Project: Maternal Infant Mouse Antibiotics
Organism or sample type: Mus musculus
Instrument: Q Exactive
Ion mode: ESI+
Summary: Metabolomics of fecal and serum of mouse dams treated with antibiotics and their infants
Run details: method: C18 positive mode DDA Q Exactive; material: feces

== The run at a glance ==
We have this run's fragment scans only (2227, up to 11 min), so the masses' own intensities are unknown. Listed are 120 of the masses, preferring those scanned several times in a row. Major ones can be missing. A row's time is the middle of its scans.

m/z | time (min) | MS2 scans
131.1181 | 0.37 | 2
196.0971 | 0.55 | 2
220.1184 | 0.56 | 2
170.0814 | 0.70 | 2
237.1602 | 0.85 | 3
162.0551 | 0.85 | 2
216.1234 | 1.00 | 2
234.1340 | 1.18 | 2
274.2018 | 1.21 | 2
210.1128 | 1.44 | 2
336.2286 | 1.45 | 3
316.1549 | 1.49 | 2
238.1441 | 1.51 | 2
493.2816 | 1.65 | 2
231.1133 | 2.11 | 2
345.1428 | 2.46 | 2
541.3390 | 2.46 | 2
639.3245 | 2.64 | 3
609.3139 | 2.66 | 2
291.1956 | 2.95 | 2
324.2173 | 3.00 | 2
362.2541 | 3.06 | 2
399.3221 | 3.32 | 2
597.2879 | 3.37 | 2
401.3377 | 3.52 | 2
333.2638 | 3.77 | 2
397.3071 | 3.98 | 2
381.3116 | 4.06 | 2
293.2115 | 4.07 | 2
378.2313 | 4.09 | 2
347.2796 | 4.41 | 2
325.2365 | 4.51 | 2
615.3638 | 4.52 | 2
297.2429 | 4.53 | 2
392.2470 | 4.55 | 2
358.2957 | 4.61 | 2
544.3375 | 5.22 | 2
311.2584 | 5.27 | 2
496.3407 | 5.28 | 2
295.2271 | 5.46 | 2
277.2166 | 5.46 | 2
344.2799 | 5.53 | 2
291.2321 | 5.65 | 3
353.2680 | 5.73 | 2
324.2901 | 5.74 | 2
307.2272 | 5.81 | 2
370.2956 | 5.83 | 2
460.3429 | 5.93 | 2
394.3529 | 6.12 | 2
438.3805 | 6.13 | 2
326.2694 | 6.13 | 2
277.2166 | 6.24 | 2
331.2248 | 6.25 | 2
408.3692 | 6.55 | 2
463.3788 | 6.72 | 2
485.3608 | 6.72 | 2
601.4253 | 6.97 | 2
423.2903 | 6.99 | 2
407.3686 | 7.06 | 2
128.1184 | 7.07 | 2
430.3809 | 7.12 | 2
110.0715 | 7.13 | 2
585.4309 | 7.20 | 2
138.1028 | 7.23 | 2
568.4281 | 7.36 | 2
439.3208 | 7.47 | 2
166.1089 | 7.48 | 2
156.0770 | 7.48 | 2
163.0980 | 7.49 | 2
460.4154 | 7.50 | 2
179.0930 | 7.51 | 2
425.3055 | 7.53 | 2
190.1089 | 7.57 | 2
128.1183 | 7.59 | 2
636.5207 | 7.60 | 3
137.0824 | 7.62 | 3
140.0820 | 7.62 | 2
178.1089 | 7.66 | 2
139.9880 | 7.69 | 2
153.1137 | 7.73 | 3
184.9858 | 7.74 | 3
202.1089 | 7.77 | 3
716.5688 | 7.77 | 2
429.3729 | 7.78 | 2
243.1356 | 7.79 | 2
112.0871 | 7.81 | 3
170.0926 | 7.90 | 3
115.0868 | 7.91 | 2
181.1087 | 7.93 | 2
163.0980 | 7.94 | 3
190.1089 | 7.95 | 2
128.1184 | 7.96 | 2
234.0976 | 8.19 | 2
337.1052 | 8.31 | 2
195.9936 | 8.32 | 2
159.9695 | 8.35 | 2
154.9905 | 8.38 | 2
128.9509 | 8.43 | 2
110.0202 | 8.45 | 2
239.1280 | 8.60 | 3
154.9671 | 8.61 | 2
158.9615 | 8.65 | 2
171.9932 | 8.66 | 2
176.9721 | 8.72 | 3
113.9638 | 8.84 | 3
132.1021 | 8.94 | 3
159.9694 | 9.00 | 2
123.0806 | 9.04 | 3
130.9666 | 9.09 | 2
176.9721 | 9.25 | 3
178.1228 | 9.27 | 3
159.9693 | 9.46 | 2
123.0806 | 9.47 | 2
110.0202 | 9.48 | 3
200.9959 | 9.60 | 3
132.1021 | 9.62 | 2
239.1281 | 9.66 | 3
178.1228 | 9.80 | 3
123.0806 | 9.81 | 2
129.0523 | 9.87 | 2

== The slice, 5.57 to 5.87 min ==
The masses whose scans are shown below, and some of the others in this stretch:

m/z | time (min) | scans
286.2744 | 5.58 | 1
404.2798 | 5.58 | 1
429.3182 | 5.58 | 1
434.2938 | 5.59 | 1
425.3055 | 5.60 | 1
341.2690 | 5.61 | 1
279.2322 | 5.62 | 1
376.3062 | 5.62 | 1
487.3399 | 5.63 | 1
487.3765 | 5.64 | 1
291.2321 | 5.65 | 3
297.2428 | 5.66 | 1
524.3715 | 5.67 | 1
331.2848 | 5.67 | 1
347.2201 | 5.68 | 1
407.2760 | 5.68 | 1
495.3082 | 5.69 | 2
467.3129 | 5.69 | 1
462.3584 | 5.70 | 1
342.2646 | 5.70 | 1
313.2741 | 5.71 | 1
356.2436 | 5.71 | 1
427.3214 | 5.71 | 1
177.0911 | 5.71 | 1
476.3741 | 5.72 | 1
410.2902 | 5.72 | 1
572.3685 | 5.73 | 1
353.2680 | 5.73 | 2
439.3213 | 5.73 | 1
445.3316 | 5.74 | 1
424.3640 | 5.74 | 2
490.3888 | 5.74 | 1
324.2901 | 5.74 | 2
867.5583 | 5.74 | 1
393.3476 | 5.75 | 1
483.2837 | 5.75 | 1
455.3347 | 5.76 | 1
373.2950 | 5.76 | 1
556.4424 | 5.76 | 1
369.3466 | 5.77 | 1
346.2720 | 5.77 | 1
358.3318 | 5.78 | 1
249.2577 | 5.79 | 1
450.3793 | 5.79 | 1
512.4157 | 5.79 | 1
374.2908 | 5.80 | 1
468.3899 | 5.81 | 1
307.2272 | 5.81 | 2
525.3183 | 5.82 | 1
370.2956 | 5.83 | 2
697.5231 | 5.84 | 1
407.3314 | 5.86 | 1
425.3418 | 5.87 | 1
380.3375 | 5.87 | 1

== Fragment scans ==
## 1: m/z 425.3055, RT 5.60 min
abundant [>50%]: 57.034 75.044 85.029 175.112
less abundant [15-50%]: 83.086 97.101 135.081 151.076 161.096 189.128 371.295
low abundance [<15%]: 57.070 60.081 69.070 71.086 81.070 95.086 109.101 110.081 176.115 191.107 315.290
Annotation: Ion formula C28H41O3+; adduct and structure open. A better scan would help confirm this. (p = 0.94).
Peaks:
  57.034: C3H5O+
  57.070: C4H9+
  69.070: C5H9+
  71.086: C5H11+
  75.044: C3H7O2+
  81.070: C6H9+
  83.086: C6H11+
  85.029: C4H5O2+
  95.086: C7H11+
  97.101: C7H13+
  109.101: C8H13+
  135.081: C9H11O+
  151.076: C9H11O2+
  161.096: C11H13O+
  175.112: C12H15O+
  189.128: C13H17O+
  191.107: C12H15O2+
  371.295: C25H39O2+ loss of C3H2O

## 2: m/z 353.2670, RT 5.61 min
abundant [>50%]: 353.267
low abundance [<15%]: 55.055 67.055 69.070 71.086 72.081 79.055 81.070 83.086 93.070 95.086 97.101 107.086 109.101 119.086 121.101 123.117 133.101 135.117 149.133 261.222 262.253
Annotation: Ion C19H38NaO4+, likely [M+Na]+ of C19H38O4; structure open. This ion alone may not settle the call. (p = 0.84).
Peaks:
  55.055: C4H7+
  67.055: C5H7+
  69.070: C5H9+
  71.086: C5H11+
  79.055: C6H7+
  81.070: C6H9+
  83.086: C6H11+
  93.070: C7H9+
  95.086: C7H11+
  97.101: C7H13+
  107.086: C8H11+
  109.101: C8H13+
  119.086: C9H11+
  123.117: C9H15+
  149.133: C11H17+
  261.222: C18H29O+
  353.267: precursor

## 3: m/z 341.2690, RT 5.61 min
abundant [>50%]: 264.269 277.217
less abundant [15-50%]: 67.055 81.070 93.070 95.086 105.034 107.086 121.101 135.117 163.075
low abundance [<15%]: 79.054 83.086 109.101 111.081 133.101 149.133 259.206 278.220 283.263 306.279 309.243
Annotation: Ion C20H37O4+, likely [M+H]+ of C20H36O4; structure open. (p = 0.77).
Peaks:
  67.055: C5H7+
  79.054: C6H7+
  81.070: C6H9+
  83.086: C6H11+
  93.070: C7H9+
  95.086: C7H11+
  105.034: C7H5O+
  107.086: C8H11+
  109.101: C8H13+
  111.081: C7H11O+
  149.133: C11H17+
  163.075: C10H11O2+
  259.206: C18H27O+
  277.217: C18H29O2+
  283.263: C18H35O2+ loss of C2H2O2
  309.243: C19H33O3+ loss of CH4O

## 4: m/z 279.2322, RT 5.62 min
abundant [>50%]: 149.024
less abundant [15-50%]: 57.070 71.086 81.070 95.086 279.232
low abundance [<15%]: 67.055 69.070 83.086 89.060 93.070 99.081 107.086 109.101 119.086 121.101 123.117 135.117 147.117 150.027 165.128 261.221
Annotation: Ion formula C18H31O2+; adduct and structure open. (p = 1.00). Class: Fatty Acyls. May be an in-source fragment.
Peaks:
  57.070: C4H9+
  67.055: C5H7+
  69.070: C5H9+
  71.086: C5H11+
  81.070: C6H9+
  83.086: C6H11+
  93.070: C7H9+
  95.086: C7H11+
  99.081: C6H11O+
  107.086: C8H11+
  109.101: C8H13+
  119.086: C9H11+
  123.117: C9H15+
  147.117: C11H15+
  165.128: C11H17O+
  261.221: C18H29O+ loss of H2O
  279.232: precursor

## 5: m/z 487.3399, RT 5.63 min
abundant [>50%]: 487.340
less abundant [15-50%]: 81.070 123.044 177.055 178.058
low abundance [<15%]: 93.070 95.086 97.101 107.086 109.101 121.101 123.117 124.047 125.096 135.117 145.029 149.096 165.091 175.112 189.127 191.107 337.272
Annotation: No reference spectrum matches. Formula: undetermined. Low-mass fragments fit 165.091 C10H13O2+, 149.096 C10H13O+, 125.096 C8H13O+, 123.117 C9H15+, 123.044 C7H7O2+, 109.101 C8H13+, 107.086 C8H11+, 97.101 C7H13+, 95.086 C7H11+, 93.070 C7H9+, 81.070 C6H9+.

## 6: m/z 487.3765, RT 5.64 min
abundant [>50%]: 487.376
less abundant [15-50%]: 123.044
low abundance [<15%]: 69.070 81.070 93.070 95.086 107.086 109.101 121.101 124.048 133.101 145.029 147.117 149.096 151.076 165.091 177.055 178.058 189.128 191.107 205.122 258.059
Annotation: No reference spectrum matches. Formula candidates: C29H52NaO4+, score 0.11. Low-mass fragments fit 165.091 C10H13O2+, 151.076 C9H11O2+, 149.096 C10H13O+, 147.117 C11H15+, 123.044 C7H7O2+, 109.101 C8H13+, 107.086 C8H11+, 95.086 C7H11+, 93.070 C7H9+, 81.070 C6H9+, 69.070 C5H9+.

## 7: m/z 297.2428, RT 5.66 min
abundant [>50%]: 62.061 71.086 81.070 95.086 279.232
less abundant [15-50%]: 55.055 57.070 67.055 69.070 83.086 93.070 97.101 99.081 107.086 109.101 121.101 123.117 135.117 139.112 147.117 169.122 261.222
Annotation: Ion formula C18H33O3+; adduct and structure open. (p = 1.00).
Peaks:
  55.055: C4H7+
  57.070: C4H9+
  67.055: C5H7+
  69.070: C5H9+
  71.086: C5H11+
  81.070: C6H9+
  83.086: C6H11+
  93.070: C7H9+
  95.086: C7H11+
  97.101: C7H13+
  99.081: C6H11O+
  107.086: C8H11+
  109.101: C8H13+
  123.117: C9H15+
  139.112: C9H15O+
  147.117: C11H15+
  169.122: C10H17O2+
  261.222: C18H29O+ loss of 2 H2O
  279.232: C18H31O2+ loss of H2O

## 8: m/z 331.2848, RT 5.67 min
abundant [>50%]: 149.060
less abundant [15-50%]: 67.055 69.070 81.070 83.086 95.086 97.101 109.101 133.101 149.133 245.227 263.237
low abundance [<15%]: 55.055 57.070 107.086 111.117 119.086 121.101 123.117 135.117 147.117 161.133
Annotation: Comes out with scan 2, and the two masses fit one molecule, C19H38O4, as [M+Na]+ there and [M+H]+ here. The ion is then C19H39O4+.
Peaks:
  55.055: C4H7+
  57.070: C4H9+
  67.055: C5H7+
  69.070: C5H9+
  81.070: C6H9+
  83.086: C6H11+
  95.086: C7H11+
  97.101: C7H13+
  107.086: C8H11+
  109.101: C8H13+
  111.117: C8H15+
  119.086: C9H11+
  123.117: C9H15+
  147.117: C11H15+
  149.133: C11H17+
  161.133: C12H17+
  245.227: C18H29+
  263.237: C18H31O+
Structure candidates for C19H38O4 [M+H]+, most likely first:
  methyl 9,18-dihydroxyoctadecanoate, COC(=O)CCCCCCCC(O)CCCCCCCCCO 14%
  methyl 10,18-dihydroxyoctadecanoate, COC(=O)CCCCCCCCC(O)CCCCCCCCO 13%
  methyl 9,10-dihydroxyoctadecanoate, CCCCCCCCC(O)C(O)CCCCCCCC(=O)OC 4%
  something else 69%

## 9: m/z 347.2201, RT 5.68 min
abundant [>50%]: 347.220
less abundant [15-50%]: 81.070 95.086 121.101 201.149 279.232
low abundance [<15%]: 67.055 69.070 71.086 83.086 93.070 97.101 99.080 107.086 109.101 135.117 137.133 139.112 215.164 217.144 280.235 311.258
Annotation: Best ion formula, uncertain: C19H32NaO4+. (p = 0.54).
Peaks:
  67.055: C5H7+
  69.070: C5H9+
  71.086: C5H11+
  81.070: C6H9+
  83.086: C6H11+
  93.070: C7H9+
  95.086: C7H11+
  97.101: C7H13+
  99.080: C6H11O+
  107.086: C8H11+
  109.101: C8H13+
  137.133: C10H17+
  139.112: C9H15O+
  201.149: C11H21O3+
  215.164: C12H23O3+
  217.144: C11H21O4+
  279.232: C18H31O2+ loss of CHNaO2
  347.220: precursor

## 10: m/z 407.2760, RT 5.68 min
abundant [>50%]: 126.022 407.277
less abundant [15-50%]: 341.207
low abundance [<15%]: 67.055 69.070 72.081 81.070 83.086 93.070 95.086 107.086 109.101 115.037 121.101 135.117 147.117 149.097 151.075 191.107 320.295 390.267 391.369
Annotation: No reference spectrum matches. Formula: undetermined. Low-mass fragments fit 149.097 C10H13O+, 147.117 C11H15+, 109.101 C8H13+, 107.086 C8H11+, 95.086 C7H11+, 93.070 C7H9+, 83.086 C6H11+, 81.070 C6H9+, 72.081 C4H10N+, 69.070 C5H9+, 67.055 C5H7+.

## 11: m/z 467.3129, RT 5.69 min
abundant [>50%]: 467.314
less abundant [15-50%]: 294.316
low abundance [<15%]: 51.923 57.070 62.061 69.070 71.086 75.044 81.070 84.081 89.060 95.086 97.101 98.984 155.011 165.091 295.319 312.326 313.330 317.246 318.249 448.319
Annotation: Best ion formula, uncertain: C28H44NaO4+. This ion alone may not settle the call.

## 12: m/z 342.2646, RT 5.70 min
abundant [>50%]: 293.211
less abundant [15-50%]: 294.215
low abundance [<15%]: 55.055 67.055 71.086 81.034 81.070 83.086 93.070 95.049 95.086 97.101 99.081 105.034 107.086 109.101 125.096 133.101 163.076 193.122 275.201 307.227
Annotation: Tentatively the lipid FA 18:3;O2 methyl ester (C19H32O4, [M+NH4]+). (p = 0.51).
Peaks:
  55.055: C4H7+
  67.055: C5H7+
  71.086: C5H11+
  81.070: C6H9+
  83.086: C6H11+
  93.070: C7H9+
  95.086: C7H11+
  97.101: C7H13+
  99.081: C6H11O+
  105.034: C7H5O+
  107.086: C8H11+
  125.096: C8H13O+
  163.076: C10H11O2+
  275.201: C18H27O2+
  293.211: C18H29O3+
  307.227: C19H31O3+ loss of H2O + NH3

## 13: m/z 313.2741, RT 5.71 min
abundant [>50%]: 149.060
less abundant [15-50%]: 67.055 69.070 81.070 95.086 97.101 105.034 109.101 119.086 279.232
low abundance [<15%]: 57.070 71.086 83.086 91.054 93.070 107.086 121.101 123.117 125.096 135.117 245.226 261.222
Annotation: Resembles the [M+H]+ spectrum of FA 18:1;O2 (m/z 315.2530); the precursor differs by +CH2 -O. So [M+H]+ of C19H36O3. The formula is firmer than the structure.
Peaks:
  57.070: C4H9+
  67.055: C5H7+
  69.070: C5H9+
  71.086: C5H11+
  81.070: C6H9+
  83.086: C6H11+
  91.054: C7H7+
  93.070: C7H9+
  95.086: C7H11+
  97.101: C7H13+
  107.086: C8H11+
  109.101: C8H13+
  119.086: C9H11+
  123.117: C9H15+
  261.222: C18H29O+
  279.232: C18H31O2+

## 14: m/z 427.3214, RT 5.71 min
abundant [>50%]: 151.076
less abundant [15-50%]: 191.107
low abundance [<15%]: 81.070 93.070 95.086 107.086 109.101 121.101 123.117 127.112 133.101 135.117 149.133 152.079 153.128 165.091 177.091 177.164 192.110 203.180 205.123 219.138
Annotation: Ion formula C28H43O3+; adduct and structure open. (p = 1.00).
Peaks:
  81.070: C6H9+
  95.086: C7H11+
  109.101: C8H13+
  123.117: C9H15+
  151.076: C9H11O2+
  165.091: C10H13O2+
  177.091: C11H13O2+
  191.107: C12H15O2+
  205.123: C13H17O2+
Structure candidates for C28H42O3 [M+H]+, most likely first:
  13'-Hydroxy-gamma-tocotrienol, CC(=CCCC(C)=CCCC(C)=CCCC1(C)CCc2cc(O)c(C)c(C)c2O1)CO 13%
  CC(=CCCC1(C)CCc2cc(O)c(C)c(C)c2O1)CCC=C(C)CCC(=O)C(C)C (in silico) 3%
  something else 84%

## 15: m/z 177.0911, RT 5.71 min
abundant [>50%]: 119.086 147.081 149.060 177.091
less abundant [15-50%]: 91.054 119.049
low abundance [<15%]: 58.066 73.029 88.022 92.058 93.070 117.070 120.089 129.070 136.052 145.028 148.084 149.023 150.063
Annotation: Ion formula C11H13O2+; adduct and structure open. (p = 1.00). Class: Benzodioxoles.
Peaks:
  91.054: C7H7+ loss of C4H6O2
  117.070: C9H9+ loss of C2H4O2
  119.049: C8H7O+ loss of C3H6O
  119.086: C9H11+ loss of C2H2O2
  129.070: C10H9+ loss of CH4O2
  147.081: C10H11O+ loss of CH2O
  149.060: C9H9O2+ loss of C2H4
  177.091: precursor
Structure candidates for C11H14O3 [M+H-H2O]+, most likely first:
  1-(6-methyl-1,3-benzodioxol-5-yl)propan-2-ol, Cc1cc2c(cc1CC(C)O)OCO2 16%
  something else 84%

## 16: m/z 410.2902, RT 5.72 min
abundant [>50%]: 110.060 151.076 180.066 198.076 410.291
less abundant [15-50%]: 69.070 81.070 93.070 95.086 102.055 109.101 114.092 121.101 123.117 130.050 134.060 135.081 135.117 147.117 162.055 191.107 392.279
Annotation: Ion formula C23H40NO5+; adduct and structure open. (p = 0.99).
Peaks:
  69.070: C5H9+
  81.070: C6H9+
  93.070: C7H9+
  95.086: C7H11+
  102.055: C4H8NO2+
  109.101: C8H13+
  110.060: C6H8NO+
  114.092: C6H12NO+
  123.117: C9H15+
  130.050: C5H8NO3+
  134.060: C8H8NO+
  135.081: C9H11O+
  147.117: C11H15+
  151.076: C9H11O2+
  162.055: C9H8NO2+
  180.066: C9H10NO3+
  191.107: C12H15O2+
  198.076: C9H12NO4+
  410.291: precursor

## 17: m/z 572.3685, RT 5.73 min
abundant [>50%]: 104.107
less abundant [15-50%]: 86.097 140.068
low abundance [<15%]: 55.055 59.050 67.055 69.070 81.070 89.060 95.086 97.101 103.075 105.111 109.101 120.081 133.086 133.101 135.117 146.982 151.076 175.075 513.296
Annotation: Likely the lipid LPC 20:1 (C28H56NO7P, [M+Na]+). (p = 0.79).
Peaks:
  59.050: C3H7O+
  81.070: C6H9+
  86.097: C5H12N+
  95.086: C7H11+
  104.107: C5H14NO+
  120.081: C8H10N+
  140.068: C5H11NNaO2+
  146.982: C2H5NaO4P+
  151.076: C9H11O2+
  513.296: C25H47NaO7P+ loss of C3H9N

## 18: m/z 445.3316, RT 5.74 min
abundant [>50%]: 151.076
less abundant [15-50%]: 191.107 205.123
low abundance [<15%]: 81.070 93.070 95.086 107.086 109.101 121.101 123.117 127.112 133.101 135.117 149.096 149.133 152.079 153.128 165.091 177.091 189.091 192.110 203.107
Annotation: Ion formula C28H45O4+; adduct and structure open. (p = 1.00). Class: Prenol lipids.
Peaks:
  81.070: C6H9+
  95.086: C7H11+
  109.101: C8H13+
  127.112: C8H15O+
  149.096: C10H13O+
  151.076: C9H11O2+
  153.128: C10H17O+
  165.091: C10H13O2+
  177.091: C11H13O2+
  191.107: C12H15O2+
  205.123: C13H17O2+

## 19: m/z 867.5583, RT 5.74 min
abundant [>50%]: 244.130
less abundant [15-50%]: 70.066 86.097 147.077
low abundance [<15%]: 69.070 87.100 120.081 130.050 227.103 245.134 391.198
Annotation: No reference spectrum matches. Formula: undetermined. Low-mass fragments fit 147.077 C5H11N2O3+, 130.050 C5H8NO3+, 120.081 C8H10N+, 86.097 C5H12N+, 70.066 C4H8N+.

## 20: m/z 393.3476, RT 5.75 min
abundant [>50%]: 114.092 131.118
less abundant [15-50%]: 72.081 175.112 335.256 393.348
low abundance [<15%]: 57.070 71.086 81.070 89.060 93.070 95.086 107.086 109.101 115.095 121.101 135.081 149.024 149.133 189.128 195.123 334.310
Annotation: Best ion formula, uncertain: C24H45N2O2+. (p = 0.70).
Peaks:
  57.070: C4H9+
  71.086: C5H11+
  72.081: C4H10N+
  81.070: C6H9+
  93.070: C7H9+
  95.086: C7H11+
  107.086: C8H11+
  109.101: C8H13+
  114.092: C6H12NO+
  131.118: C6H15N2O+
  135.081: C9H11O+
  149.133: C11H17+
  175.112: C12H15O+
  189.128: C13H17O+
  334.310: C22H40NO+ loss of C2H5NO
  393.348: precursor

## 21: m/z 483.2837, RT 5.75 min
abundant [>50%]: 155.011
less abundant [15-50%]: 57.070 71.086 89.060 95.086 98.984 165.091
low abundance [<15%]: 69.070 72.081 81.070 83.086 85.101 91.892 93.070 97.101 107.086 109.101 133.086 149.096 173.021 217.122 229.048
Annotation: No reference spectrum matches. Formula: undetermined. Low-mass fragments fit 165.091 C10H13O2+, 149.096 C10H13O+, 109.101 C8H13+, 107.086 C8H11+, 97.101 C7H13+, 95.086 C7H11+, 93.070 C7H9+, 89.060 C4H9O2+, 85.101 C6H13+, 83.086 C6H11+, 81.070 C6H9+, 72.081 C4H10N+, 71.086 C5H11+, 69.070 C5H9+.

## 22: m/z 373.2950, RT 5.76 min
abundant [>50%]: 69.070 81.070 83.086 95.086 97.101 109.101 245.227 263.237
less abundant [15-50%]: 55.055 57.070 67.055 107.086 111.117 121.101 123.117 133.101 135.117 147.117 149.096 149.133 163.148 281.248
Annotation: Best ion formula, uncertain: C21H41O5+. (p = 0.69).
Peaks:
  55.055: C4H7+
  57.070: C4H9+
  67.055: C5H7+
  69.070: C5H9+
  81.070: C6H9+
  83.086: C6H11+
  95.086: C7H11+
  97.101: C7H13+
  107.086: C8H11+
  109.101: C8H13+
  111.117: C8H15+
  123.117: C9H15+
  147.117: C11H15+
  149.096: C10H13O+
  149.133: C11H17+
  163.148: C12H19+
  245.227: C18H29+
  263.237: C18H31O+
  281.248: C18H33O2+ loss of C3H8O3

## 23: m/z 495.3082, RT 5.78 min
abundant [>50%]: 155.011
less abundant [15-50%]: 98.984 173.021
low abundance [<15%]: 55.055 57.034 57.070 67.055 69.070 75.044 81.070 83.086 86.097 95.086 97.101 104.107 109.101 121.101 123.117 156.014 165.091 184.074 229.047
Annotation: Ion C24H48O8P+, likely [M+H]+ of C24H47O8P; structure open. (p = 0.98). Class: Glycerophospholipids.
Peaks:
  67.055: C5H7+
  69.070: C5H9+
  81.070: C6H9+
  83.086: C6H11+
  95.086: C7H11+
  97.101: C7H13+
  98.984: H4O4P+
  109.101: C8H13+
  155.011: C3H8O5P+
  173.021: C3H10O6P+
  229.047: C6H14O7P+

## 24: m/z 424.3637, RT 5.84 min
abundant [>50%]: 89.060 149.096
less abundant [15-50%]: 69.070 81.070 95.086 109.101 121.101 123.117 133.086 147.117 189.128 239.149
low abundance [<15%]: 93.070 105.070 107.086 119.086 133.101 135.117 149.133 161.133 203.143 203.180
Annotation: Tentatively Laureth-5, CCCCCCCCCCCCOCCOCCOCCOCCOCCO or a related isomer (C22H46O6, [M+NH4]+). (p = 0.69).
Peaks:
  69.070: C5H9+
  81.070: C6H9+
  93.070: C7H9+
  95.086: C7H11+
  105.070: C8H9+
  107.086: C8H11+
  109.101: C8H13+
  119.086: C9H11+
  123.117: C9H15+
  147.117: C11H15+
  149.096: C10H13O+
  149.133: C11H17+
  161.133: C12H17+
  189.128: C13H17O+
  203.143: C14H19O+
  203.180: C15H23+
  239.149: C10H23O6+
Structure candidates for C22H46O6 [M+NH4]+, most likely first:
  Laureth-5, CCCCCCCCCCCCOCCOCCOCCOCCOCCO 30%
  CCCCCCCCCCC(C)OCCOCCOCCOCCOCCO 11%
  something else 59%

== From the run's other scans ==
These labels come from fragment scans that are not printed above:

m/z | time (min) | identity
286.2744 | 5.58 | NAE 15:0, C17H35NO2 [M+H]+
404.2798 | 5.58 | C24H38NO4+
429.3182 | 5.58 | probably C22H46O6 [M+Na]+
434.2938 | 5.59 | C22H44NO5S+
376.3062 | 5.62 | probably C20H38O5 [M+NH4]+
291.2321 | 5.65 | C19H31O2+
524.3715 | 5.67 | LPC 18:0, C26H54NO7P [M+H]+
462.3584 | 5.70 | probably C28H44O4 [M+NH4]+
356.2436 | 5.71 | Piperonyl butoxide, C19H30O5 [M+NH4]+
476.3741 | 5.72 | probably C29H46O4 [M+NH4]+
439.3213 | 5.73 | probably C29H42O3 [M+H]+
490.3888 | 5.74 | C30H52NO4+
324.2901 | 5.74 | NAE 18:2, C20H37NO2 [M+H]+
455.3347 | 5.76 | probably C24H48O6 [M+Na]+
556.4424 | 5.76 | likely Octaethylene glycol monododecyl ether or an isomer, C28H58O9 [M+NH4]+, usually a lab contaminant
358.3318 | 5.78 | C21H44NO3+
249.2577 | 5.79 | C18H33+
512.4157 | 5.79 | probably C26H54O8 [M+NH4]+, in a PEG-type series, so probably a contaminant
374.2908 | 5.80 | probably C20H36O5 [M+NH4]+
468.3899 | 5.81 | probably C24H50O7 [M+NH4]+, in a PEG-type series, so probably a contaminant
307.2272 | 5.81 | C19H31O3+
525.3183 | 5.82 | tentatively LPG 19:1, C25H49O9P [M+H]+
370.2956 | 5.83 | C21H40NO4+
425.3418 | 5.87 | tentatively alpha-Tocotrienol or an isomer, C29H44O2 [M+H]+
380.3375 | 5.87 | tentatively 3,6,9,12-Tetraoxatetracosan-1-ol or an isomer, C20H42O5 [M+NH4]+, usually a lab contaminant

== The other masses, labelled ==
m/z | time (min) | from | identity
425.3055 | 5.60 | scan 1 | probably C28H41O3+
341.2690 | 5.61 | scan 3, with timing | probably [M+H-H2O]+ of the molecule that gives 376.3062 (C20H38O5)
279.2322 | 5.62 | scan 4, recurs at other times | C18H31O2+ (perhaps background, or a peak's tail)
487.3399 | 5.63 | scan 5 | unlabelled
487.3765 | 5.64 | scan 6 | unlabelled
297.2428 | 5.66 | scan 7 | C18H33O3+
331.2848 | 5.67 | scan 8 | probably C19H38O4 [M+H]+
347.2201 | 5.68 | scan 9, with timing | probably [M+Na]+ of the molecule that gives 342.2646 (tentatively FA 18:3;O2 methyl ester)
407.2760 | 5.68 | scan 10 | unlabelled
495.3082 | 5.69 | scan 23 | probably C24H47O8P [M+H]+
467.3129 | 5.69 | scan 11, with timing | probably [M+Na]+ of the molecule that gives 462.3584 (C28H44O4)
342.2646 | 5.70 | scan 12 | tentatively FA 18:3;O2 methyl ester, C19H32O4 [M+NH4]+
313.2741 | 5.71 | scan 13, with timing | probably [M+H-H2O]+ of the molecule that gives 331.2848 (C19H38O4)
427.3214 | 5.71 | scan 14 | C28H43O3+
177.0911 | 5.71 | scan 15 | C11H13O2+
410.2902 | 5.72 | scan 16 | C23H40NO5+
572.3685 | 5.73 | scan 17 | likely LPC 20:1, C28H56NO7P [M+Na]+
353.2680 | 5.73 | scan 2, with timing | probably [M+Na]+ of the molecule that gives 331.2848 (C19H38O4)
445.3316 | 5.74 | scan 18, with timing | probably [M+H]+ of the molecule that gives 462.3584 (C28H44O4)
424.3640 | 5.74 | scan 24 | tentatively Laureth-5 or an isomer, C22H46O6 [M+NH4]+, usually a lab contaminant
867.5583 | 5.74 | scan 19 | unlabelled
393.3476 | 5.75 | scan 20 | tentatively C24H45N2O2+
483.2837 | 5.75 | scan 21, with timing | probably [M+2Na-H]+ of the molecule that gives 439.3213 (C29H42O3)
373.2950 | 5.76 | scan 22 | tentatively C21H41O5+
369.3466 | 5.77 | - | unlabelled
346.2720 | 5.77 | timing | probably [M+Na]+ of the molecule that gives 324.2901 (NAE 18:2)
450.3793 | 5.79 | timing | probably [M+NH4]+ of the molecule that gives 455.3347 (C24H48O6)
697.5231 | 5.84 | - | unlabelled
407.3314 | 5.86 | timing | probably [M+H-H2O]+ of the molecule that gives 425.3418 (tentatively alpha-Tocotrienol or an isomer)

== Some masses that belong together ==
- At 5.62 min, 2 masses probably come from one molecule, C20H38O5: 376.3062 [M+NH4]+ and 341.2690 [M+H-H2O]+.
- At 5.67 min, 3 masses probably come from one molecule, C19H38O4: 331.2848 [M+H]+, 353.2680 [M+Na]+ and 313.2741 [M+H-H2O]+.
- At 5.70 min, 3 masses probably come from one molecule, C28H44O4: 462.3584 [M+NH4]+, 445.3316 [M+H]+ and 467.3129 [M+Na]+.
- At 5.70 min, 2 masses probably come from one molecule, tentatively FA 18:3;O2 methyl ester (C19H32O4): 342.2646 [M+NH4]+ and 347.2201 [M+Na]+.
- At 5.73 min, 2 masses probably come from one molecule, C29H42O3: 439.3213 [M+H]+ and 483.2837 [M+2Na-H]+.
- At 5.74 min, 2 masses probably come from one molecule, NAE 18:2 (C20H37NO2): 324.2901 [M+H]+ and 346.2720 [M+Na]+.
- At 5.76 min, 2 masses probably come from one molecule, C24H48O6: 455.3347 [M+Na]+ and 450.3793 [M+NH4]+.
- At 5.87 min, 2 masses probably come from one molecule, tentatively alpha-Tocotrienol or an isomer (C29H44O2): 425.3418 [M+H]+ and 407.3314 [M+H-H2O]+.